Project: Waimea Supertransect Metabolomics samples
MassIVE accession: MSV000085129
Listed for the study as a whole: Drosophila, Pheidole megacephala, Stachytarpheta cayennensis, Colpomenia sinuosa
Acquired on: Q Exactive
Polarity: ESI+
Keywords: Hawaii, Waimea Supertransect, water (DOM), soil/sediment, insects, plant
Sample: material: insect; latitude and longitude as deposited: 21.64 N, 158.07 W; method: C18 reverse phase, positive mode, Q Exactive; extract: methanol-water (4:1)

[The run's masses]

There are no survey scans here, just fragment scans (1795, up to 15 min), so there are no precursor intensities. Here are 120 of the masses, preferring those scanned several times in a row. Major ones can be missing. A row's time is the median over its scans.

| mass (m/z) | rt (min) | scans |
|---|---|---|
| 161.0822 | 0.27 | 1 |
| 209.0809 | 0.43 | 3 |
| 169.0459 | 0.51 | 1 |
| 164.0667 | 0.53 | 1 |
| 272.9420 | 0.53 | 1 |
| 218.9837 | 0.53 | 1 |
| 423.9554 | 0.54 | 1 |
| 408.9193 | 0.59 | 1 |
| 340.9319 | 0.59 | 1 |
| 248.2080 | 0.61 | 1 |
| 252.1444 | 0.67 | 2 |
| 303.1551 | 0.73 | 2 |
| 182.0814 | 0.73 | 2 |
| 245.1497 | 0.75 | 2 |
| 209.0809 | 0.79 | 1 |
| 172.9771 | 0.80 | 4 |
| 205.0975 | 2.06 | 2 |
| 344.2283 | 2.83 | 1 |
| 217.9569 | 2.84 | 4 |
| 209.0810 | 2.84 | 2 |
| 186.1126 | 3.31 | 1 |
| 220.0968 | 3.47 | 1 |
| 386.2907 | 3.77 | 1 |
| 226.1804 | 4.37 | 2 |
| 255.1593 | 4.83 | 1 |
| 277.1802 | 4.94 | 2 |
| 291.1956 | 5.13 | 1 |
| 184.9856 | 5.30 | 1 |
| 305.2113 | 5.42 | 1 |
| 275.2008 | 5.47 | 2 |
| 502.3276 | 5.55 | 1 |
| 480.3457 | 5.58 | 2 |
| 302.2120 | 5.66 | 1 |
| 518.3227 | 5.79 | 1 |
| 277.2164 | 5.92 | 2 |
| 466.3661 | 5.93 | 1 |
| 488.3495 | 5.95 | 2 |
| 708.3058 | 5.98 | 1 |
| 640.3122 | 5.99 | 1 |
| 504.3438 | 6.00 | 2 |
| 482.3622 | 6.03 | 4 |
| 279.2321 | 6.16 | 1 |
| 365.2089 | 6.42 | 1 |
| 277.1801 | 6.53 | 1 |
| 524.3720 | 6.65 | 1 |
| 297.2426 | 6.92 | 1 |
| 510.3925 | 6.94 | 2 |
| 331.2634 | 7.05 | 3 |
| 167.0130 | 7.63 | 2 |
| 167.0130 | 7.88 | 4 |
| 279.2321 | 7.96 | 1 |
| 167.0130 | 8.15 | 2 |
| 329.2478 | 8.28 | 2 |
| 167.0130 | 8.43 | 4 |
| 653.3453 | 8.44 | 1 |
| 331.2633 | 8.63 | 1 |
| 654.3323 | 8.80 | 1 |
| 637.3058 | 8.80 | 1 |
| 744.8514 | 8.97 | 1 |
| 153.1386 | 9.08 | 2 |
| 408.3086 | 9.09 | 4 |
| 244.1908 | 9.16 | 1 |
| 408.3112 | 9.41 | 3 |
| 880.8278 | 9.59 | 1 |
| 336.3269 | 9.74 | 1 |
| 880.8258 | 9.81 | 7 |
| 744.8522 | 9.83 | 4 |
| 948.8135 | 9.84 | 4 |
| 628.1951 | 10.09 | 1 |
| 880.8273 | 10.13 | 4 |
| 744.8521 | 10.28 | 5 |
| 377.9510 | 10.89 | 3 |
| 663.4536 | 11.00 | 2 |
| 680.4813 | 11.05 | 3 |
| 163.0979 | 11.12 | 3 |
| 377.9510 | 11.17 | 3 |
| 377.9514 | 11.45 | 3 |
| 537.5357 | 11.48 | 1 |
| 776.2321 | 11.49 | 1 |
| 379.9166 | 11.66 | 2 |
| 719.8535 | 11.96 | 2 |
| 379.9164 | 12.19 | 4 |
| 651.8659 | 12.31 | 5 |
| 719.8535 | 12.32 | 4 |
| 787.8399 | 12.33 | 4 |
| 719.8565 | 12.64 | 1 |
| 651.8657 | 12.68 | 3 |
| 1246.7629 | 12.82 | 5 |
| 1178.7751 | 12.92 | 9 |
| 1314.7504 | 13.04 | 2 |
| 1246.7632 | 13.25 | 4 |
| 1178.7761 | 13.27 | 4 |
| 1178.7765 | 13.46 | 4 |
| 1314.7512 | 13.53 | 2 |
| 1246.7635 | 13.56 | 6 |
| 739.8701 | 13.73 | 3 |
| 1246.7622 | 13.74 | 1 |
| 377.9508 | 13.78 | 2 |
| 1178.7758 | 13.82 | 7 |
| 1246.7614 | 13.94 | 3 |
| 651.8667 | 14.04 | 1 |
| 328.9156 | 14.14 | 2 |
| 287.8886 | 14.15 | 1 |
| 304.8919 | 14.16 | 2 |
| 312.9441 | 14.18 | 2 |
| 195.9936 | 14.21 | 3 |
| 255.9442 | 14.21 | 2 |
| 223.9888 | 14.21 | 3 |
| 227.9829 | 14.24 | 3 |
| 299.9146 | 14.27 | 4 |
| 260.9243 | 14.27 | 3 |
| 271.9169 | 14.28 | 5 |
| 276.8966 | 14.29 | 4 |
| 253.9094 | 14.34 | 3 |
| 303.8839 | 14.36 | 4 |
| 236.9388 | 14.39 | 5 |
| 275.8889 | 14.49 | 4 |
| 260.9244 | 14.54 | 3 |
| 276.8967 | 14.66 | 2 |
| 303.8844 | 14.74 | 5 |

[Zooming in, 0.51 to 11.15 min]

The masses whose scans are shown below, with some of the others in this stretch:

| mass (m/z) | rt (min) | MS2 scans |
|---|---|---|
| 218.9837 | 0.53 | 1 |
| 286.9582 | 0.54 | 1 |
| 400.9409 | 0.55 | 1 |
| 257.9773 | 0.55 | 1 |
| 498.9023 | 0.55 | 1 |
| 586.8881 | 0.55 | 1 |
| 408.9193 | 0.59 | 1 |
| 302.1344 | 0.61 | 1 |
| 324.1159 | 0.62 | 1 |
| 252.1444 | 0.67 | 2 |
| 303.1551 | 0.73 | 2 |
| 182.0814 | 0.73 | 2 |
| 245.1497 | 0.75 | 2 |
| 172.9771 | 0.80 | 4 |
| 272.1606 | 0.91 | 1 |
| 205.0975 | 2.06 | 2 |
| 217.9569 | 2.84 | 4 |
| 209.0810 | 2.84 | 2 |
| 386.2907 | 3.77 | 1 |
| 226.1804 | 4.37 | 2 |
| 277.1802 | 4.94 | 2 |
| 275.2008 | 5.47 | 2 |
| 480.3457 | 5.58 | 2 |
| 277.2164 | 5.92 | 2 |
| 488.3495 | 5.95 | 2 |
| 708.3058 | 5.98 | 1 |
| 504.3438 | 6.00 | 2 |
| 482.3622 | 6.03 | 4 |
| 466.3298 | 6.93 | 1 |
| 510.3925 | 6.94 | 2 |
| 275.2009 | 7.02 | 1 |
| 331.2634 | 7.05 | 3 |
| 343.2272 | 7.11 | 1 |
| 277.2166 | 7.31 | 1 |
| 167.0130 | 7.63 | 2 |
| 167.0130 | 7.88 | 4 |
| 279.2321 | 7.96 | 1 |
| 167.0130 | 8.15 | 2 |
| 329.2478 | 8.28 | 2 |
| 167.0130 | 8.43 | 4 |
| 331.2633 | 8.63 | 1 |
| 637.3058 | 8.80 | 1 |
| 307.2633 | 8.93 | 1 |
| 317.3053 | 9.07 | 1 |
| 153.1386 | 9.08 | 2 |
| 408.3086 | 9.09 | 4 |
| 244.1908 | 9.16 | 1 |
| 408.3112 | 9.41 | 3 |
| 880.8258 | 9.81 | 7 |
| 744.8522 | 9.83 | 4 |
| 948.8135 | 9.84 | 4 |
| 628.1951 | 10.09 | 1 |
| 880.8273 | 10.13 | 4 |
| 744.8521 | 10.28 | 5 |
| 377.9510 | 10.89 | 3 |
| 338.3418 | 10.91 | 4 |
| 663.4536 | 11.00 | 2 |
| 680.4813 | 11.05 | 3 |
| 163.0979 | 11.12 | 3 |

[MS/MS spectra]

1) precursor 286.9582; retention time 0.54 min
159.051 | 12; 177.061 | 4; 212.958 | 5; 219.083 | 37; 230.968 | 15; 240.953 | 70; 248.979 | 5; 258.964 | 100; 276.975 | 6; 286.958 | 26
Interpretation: Reads as inorganic or metal-containing ion. Confidence 0.80.

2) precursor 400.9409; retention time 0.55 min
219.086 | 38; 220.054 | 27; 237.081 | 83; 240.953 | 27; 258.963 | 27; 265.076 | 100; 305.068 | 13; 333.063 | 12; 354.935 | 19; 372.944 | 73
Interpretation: Reads as inorganic or metal-containing ion. This scan alone may not settle the call. Confidence 0.56.

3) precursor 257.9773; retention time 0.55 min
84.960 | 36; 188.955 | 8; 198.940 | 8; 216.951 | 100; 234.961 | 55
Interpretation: Reads as inorganic or metal-containing ion. Confidence 0.80.

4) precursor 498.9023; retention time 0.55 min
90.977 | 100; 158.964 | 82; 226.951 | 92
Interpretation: Reads as salt cluster ion. Confidence 0.96.

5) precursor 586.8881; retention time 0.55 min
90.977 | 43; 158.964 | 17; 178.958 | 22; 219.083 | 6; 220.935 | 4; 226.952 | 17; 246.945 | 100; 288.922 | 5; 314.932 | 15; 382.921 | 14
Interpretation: Reads as inorganic or metal-containing ion. Confidence 0.80.

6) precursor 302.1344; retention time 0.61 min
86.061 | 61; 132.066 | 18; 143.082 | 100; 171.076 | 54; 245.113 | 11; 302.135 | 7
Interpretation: Likely NCC(=O)N1CC(O)CC1C(=O)N1CC(O)CC1C(=O)O or a close isomer (C12H19N3O6, [M+H]+). Confidence 0.72. Class: Carboxylic acids and derivatives.
Annotated peaks: 86.061 C4H8NO+; 132.066 C5H10NO3+; 143.082 C6H11N2O2+; 171.076 C7H11N2O3+; 245.113 C10H17N2O5+ (loss of C2H3NO); 302.135 C12H20N3O6+ precursor

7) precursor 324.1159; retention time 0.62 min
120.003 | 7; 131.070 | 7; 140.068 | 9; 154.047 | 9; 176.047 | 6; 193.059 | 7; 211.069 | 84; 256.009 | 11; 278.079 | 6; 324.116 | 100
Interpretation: Elutes with scan 6, and the two masses fit one molecule, C12H19N3O6, as [M+H]+ there and [M+Na]+ here. Tentatively NCC(=O)N1CC(O)CC1C(=O)N1CC(O)CC1C(=O)O or a related isomer (C12H19N3O6, [M+Na]+). Confidence 0.61. Class: Carboxylic acids and derivatives. This ion alone may not settle the call.
Annotated peaks: 131.070 C6H11O3+; 140.068 C5H11NNaO2+; 193.059 C7H10N2NaO3+; 211.069 C7H12N2NaO4+; 324.116 C12H19N3NaO6+ precursor

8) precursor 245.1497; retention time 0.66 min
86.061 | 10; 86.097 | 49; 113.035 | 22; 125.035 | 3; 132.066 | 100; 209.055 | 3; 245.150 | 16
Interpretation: Tentatively CC(C)CC(N)C(=O)N1CC(O)CC1C(=O)O or a related isomer (C11H20N2O4, [M+H]+). Confidence 0.69.
Annotated peaks: 86.061 C4H8NO+; 86.097 C5H12N+; 113.035 C4H5N2O2+; 132.066 C5H10NO3+; 245.150 C11H21N2O4+ precursor

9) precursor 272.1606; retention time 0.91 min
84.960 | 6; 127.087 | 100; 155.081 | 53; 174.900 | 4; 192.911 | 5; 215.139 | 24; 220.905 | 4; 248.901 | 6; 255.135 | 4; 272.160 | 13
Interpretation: Likely Gly-Pro-Val, CC(C)C(NC(=O)C1CCCN1C(=O)CN)C(=O)O or a close isomer (C12H21N3O4, [M+H]+). Confidence 0.73.
Annotated peaks: 127.087 C6H11N2O+; 155.081 C7H11N2O2+; 215.139 C10H19N2O3+ (loss of C2H3NO); 272.160 C12H22N3O4+ precursor

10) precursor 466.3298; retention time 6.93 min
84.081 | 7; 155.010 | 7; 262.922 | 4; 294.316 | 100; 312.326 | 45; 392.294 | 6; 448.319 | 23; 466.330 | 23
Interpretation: C23H49NO6P+; most likely C23H48NO6P as [M+H]+. No structure assigned. Confidence 0.97.
Annotated peaks: 84.081 C5H10N+; 155.010 C3H8O5P+; 294.316 C20H40N+; 312.326 C20H42NO+; 392.294 C20H43NO4P+ (loss of C3H6O2); 448.319 C23H47NO5P+ (loss of H2O); 466.330 C23H49NO6P+ precursor

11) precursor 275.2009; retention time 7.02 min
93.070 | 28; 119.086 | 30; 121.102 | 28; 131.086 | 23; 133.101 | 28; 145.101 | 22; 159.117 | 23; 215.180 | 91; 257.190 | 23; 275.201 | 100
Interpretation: Ion formula C18H27O2+; adduct and structure open. Confidence 1.00.
Annotated peaks: 93.070 C7H9+; 119.086 C9H11+; 121.102 C9H13+; 131.086 C10H11+; 133.101 C10H13+; 145.101 C11H13+; 159.117 C12H15+; 215.180 C16H23+ (loss of C2H4O2); 257.190 C18H25O+ (loss of H2O); 275.201 C18H27O2+ precursor

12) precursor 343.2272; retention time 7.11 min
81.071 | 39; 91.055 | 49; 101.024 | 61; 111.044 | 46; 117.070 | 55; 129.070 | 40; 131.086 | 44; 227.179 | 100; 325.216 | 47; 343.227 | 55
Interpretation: Ion formula C22H31O3+; adduct and structure open. Confidence 1.00.
Annotated peaks: 81.071 C6H9+; 91.055 C7H7+; 101.024 C4H5O3+; 111.044 C6H7O2+; 117.070 C9H9+; 129.070 C10H9+; 131.086 C10H11+; 227.179 C17H23+; 343.227 C22H31O3+ precursor

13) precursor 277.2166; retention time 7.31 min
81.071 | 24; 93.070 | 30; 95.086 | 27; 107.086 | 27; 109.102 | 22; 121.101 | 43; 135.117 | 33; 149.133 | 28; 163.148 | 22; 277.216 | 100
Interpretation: Ion formula C18H29O2+; adduct and structure open. Confidence 1.00.
Annotated peaks: 81.071 C6H9+; 93.070 C7H9+; 95.086 C7H11+; 107.086 C8H11+; 109.102 C8H13+; 121.101 C9H13+; 135.117 C10H15+; 149.133 C11H17+; 163.148 C12H19+; 277.216 C18H29O2+ precursor

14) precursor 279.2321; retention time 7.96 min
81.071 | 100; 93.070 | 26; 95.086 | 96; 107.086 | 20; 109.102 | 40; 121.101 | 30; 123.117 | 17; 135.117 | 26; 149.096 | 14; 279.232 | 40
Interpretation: Lipid FA 18:3 (C18H30O2, [M+H]+), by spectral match.
Annotated peaks: 81.071 C6H9+; 93.070 C7H9+; 95.086 C7H11+; 107.086 C8H11+; 109.102 C8H13+; 121.101 C9H13+; 123.117 C9H15+; 135.117 C10H15+; 149.096 C10H13O+; 279.232 C18H31O2+ precursor

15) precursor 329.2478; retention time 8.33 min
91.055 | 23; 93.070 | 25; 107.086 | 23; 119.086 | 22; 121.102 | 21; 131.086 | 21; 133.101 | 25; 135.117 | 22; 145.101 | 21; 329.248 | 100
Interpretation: Ion formula C22H33O2+; adduct and structure open. Confidence 1.00.
Annotated peaks: 91.055 C7H7+; 93.070 C7H9+; 107.086 C8H11+; 119.086 C9H11+; 121.102 C9H13+; 131.086 C10H11+; 133.101 C10H13+; 135.117 C10H15+; 145.101 C11H13+; 329.248 C22H33O2+ precursor

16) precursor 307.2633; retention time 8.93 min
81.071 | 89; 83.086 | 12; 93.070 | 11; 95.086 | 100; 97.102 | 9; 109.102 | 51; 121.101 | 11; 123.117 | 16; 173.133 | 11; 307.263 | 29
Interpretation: C20H34O2, seen as [M+H]+: FA 20:3.
Annotated peaks: 81.071 C6H9+; 83.086 C6H11+; 93.070 C7H9+; 95.086 C7H11+; 97.102 C7H13+; 109.102 C8H13+; 121.101 C9H13+; 123.117 C9H15+; 307.263 C20H35O2+ precursor

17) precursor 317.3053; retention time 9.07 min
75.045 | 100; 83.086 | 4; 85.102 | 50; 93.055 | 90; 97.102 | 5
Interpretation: Lipid MG O-16:0 (C19H40O3, [M+H]+); chains and positions are not fixed. Confidence 0.95.
Annotated peaks: 75.045 C3H7O2+; 83.086 C6H11+; 85.102 C6H13+; 93.055 C3H9O3+; 97.102 C7H13+

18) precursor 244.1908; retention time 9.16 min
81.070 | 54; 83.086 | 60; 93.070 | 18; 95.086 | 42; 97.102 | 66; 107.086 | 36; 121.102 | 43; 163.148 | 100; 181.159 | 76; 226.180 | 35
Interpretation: Ion formula C13H26NO3+; adduct and structure open. Confidence 1.00.
Annotated peaks: 81.070 C6H9+; 83.086 C6H11+; 93.070 C7H9+; 95.086 C7H11+; 97.102 C7H13+; 107.086 C8H11+; 121.102 C9H13+; 163.148 C12H19+; 181.159 C12H21O+ (loss of CH5NO2); 226.180 C13H24NO2+ (loss of H2O)

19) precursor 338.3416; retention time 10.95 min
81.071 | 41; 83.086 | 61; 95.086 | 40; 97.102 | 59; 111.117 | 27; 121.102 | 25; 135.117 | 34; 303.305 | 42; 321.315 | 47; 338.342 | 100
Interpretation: C22H44NO+; most likely C22H43NO as [M+H]+. No structure assigned. Confidence 0.96. Class: Fatty Acyls.
Annotated peaks: 81.071 C6H9+; 83.086 C6H11+; 95.086 C7H11+; 97.102 C7H13+; 111.117 C8H15+; 121.102 C9H13+; 135.117 C10H15+; 303.305 C22H39+ (loss of H2O + NH3); 321.315 C22H41O+ (loss of NH3); 338.342 C22H44NO+ precursor

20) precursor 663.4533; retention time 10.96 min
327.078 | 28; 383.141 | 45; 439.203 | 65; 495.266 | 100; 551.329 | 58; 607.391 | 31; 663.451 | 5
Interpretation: Level 2: Tris(2,4-di-tert-butylphenyl)phosphate | C42H63O4P | [M+H]+ | CC(C)(C)c1ccc(OP(=O)(Oc2ccc(C(C)(C)C)cc2C(C)(C)C)Oc2ccc(C(C)(C)C)cc2C(C)(C)C)c(C(C)(C)C)c1.
Annotated peaks: 383.141 C22H24O4P+; 439.203 C26H32O4P+; 495.266 C30H40O4P+; 551.329 C34H48O4P+; 607.391 C38H56O4P+ (loss of C4H8); 663.451 C42H64O4P+ precursor

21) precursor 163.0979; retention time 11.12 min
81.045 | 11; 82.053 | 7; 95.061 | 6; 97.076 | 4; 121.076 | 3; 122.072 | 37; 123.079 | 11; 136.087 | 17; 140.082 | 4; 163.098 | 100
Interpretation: Ion formula C8H11N4+; adduct and structure open. Confidence 1.00.
Annotated peaks: 81.045 C4H5N2+ (loss of C4H6N2); 95.061 C5H7N2+ (loss of C3H4N2); 97.076 C5H9N2+ (loss of C3H2N2); 121.076 C7H9N2+ (loss of CH2N2); 122.072 C6H8N3+ (loss of C2H3N); 123.079 C6H9N3+•; 136.087 C7H10N3+ (loss of HCN); 163.098 C8H11N4+ precursor

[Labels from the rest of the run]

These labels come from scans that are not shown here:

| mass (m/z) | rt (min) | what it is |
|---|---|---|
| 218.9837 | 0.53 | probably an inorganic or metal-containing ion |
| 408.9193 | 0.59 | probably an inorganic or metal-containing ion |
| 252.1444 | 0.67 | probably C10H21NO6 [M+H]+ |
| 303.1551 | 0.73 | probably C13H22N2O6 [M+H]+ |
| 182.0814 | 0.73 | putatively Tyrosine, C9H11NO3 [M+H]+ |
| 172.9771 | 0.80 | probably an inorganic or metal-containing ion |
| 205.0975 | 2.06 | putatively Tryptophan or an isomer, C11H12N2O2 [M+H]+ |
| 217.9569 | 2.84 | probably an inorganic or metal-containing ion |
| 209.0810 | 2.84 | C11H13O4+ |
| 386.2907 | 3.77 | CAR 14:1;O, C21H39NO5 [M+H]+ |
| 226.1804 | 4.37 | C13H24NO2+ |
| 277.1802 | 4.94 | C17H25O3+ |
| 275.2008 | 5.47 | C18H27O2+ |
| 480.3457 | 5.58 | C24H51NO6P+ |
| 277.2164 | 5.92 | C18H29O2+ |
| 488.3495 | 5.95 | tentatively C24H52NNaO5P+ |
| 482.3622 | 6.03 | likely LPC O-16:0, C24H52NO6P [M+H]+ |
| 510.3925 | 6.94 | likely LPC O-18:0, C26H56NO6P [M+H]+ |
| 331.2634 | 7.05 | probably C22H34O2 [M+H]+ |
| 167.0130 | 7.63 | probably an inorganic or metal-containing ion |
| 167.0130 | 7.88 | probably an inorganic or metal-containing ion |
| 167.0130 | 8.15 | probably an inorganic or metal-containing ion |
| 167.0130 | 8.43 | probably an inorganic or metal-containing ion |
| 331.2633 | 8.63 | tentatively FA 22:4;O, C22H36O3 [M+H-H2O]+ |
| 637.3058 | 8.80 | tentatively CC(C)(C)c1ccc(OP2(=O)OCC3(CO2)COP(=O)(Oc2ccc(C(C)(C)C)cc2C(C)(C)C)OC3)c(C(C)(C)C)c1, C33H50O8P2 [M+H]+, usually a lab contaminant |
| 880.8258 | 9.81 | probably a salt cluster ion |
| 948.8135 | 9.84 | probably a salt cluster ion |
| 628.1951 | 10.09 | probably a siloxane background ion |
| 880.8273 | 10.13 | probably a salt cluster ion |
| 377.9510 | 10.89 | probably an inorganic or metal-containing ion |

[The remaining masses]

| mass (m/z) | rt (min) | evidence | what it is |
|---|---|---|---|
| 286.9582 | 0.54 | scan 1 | probably an inorganic or metal-containing ion |
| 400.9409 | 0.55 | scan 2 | probably an inorganic or metal-containing ion |
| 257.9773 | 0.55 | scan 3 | probably an inorganic or metal-containing ion |
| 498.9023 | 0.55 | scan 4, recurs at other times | probably a salt cluster ion (perhaps background, or a peak's tail) |
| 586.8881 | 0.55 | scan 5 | probably an inorganic or metal-containing ion |
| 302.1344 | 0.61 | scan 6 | likely NCC(=O)N1CC(O)CC1C(=O)N1CC(O)CC1C(=O)O or an isomer, C12H19N3O6 [M+H]+ |
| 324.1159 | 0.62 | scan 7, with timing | probably [M+Na]+ of the molecule that gives 302.1344 (likely NCC(=O)N1CC(O)CC1C(=O)N1CC(O)CC1C(=O)O or an isomer) |
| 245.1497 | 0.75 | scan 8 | tentatively CC(C)CC(N)C(=O)N1CC(O)CC1C(=O)O or an isomer, C11H20N2O4 [M+H]+ |
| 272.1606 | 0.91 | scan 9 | likely Gly-Pro-Val or an isomer, C12H21N3O4 [M+H]+ |
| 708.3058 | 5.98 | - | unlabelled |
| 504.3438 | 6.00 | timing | probably [M+Na]+ of the molecule that gives 482.3622 (likely LPC O-16:0) |
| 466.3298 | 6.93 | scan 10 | probably C23H48NO6P [M+H]+ |
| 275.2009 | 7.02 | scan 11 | C18H27O2+ |
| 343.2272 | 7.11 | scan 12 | C22H31O3+ |
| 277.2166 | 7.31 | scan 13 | C18H29O2+ |
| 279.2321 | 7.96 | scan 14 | putatively FA 18:3, C18H30O2 [M+H]+ |
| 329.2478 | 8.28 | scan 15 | C22H33O2+ |
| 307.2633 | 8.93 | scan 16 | putatively FA 20:3, C20H34O2 [M+H]+ |
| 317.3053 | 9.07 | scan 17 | MG O-16:0, C19H40O3 [M+H]+ |
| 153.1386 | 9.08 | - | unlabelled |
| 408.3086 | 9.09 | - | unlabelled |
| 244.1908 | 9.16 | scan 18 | C13H26NO3+ |
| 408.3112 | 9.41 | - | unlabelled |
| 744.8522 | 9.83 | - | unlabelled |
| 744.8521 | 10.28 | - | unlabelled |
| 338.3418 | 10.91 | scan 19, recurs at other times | probably C22H43NO [M+H]+ (perhaps background, or a peak's tail) |
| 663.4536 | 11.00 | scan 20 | putatively Tris(2,4-di-tert-butylphenyl)phosphate, C42H63O4P [M+H]+, usually a lab contaminant |
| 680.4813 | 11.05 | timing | probably [M+NH4]+ of the molecule that gives 663.4536 (putatively Tris(2,4-di-tert-butylphenyl)phosphate), usually a lab contaminant |
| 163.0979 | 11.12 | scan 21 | C8H11N4+ |

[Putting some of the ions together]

- At 0.61 min, 2 masses probably come from one molecule, likely NCC(=O)N1CC(O)CC1C(=O)N1CC(O)CC1C(=O)O or an isomer (C12H19N3O6): 302.1344 [M+H]+ and 324.1159 [M+Na]+.
- At 6.03 min, 2 masses probably come from one molecule, likely LPC O-16:0 (C24H52NO6P): 482.3622 [M+H]+ and 504.3438 [M+Na]+.
- At 11.00 min, 2 masses probably come from one molecule, putatively Tris(2,4-di-tert-butylphenyl)phosphate (C42H63O4P), usually a lab contaminant: 663.4536 [M+H]+ and 680.4813 [M+NH4]+.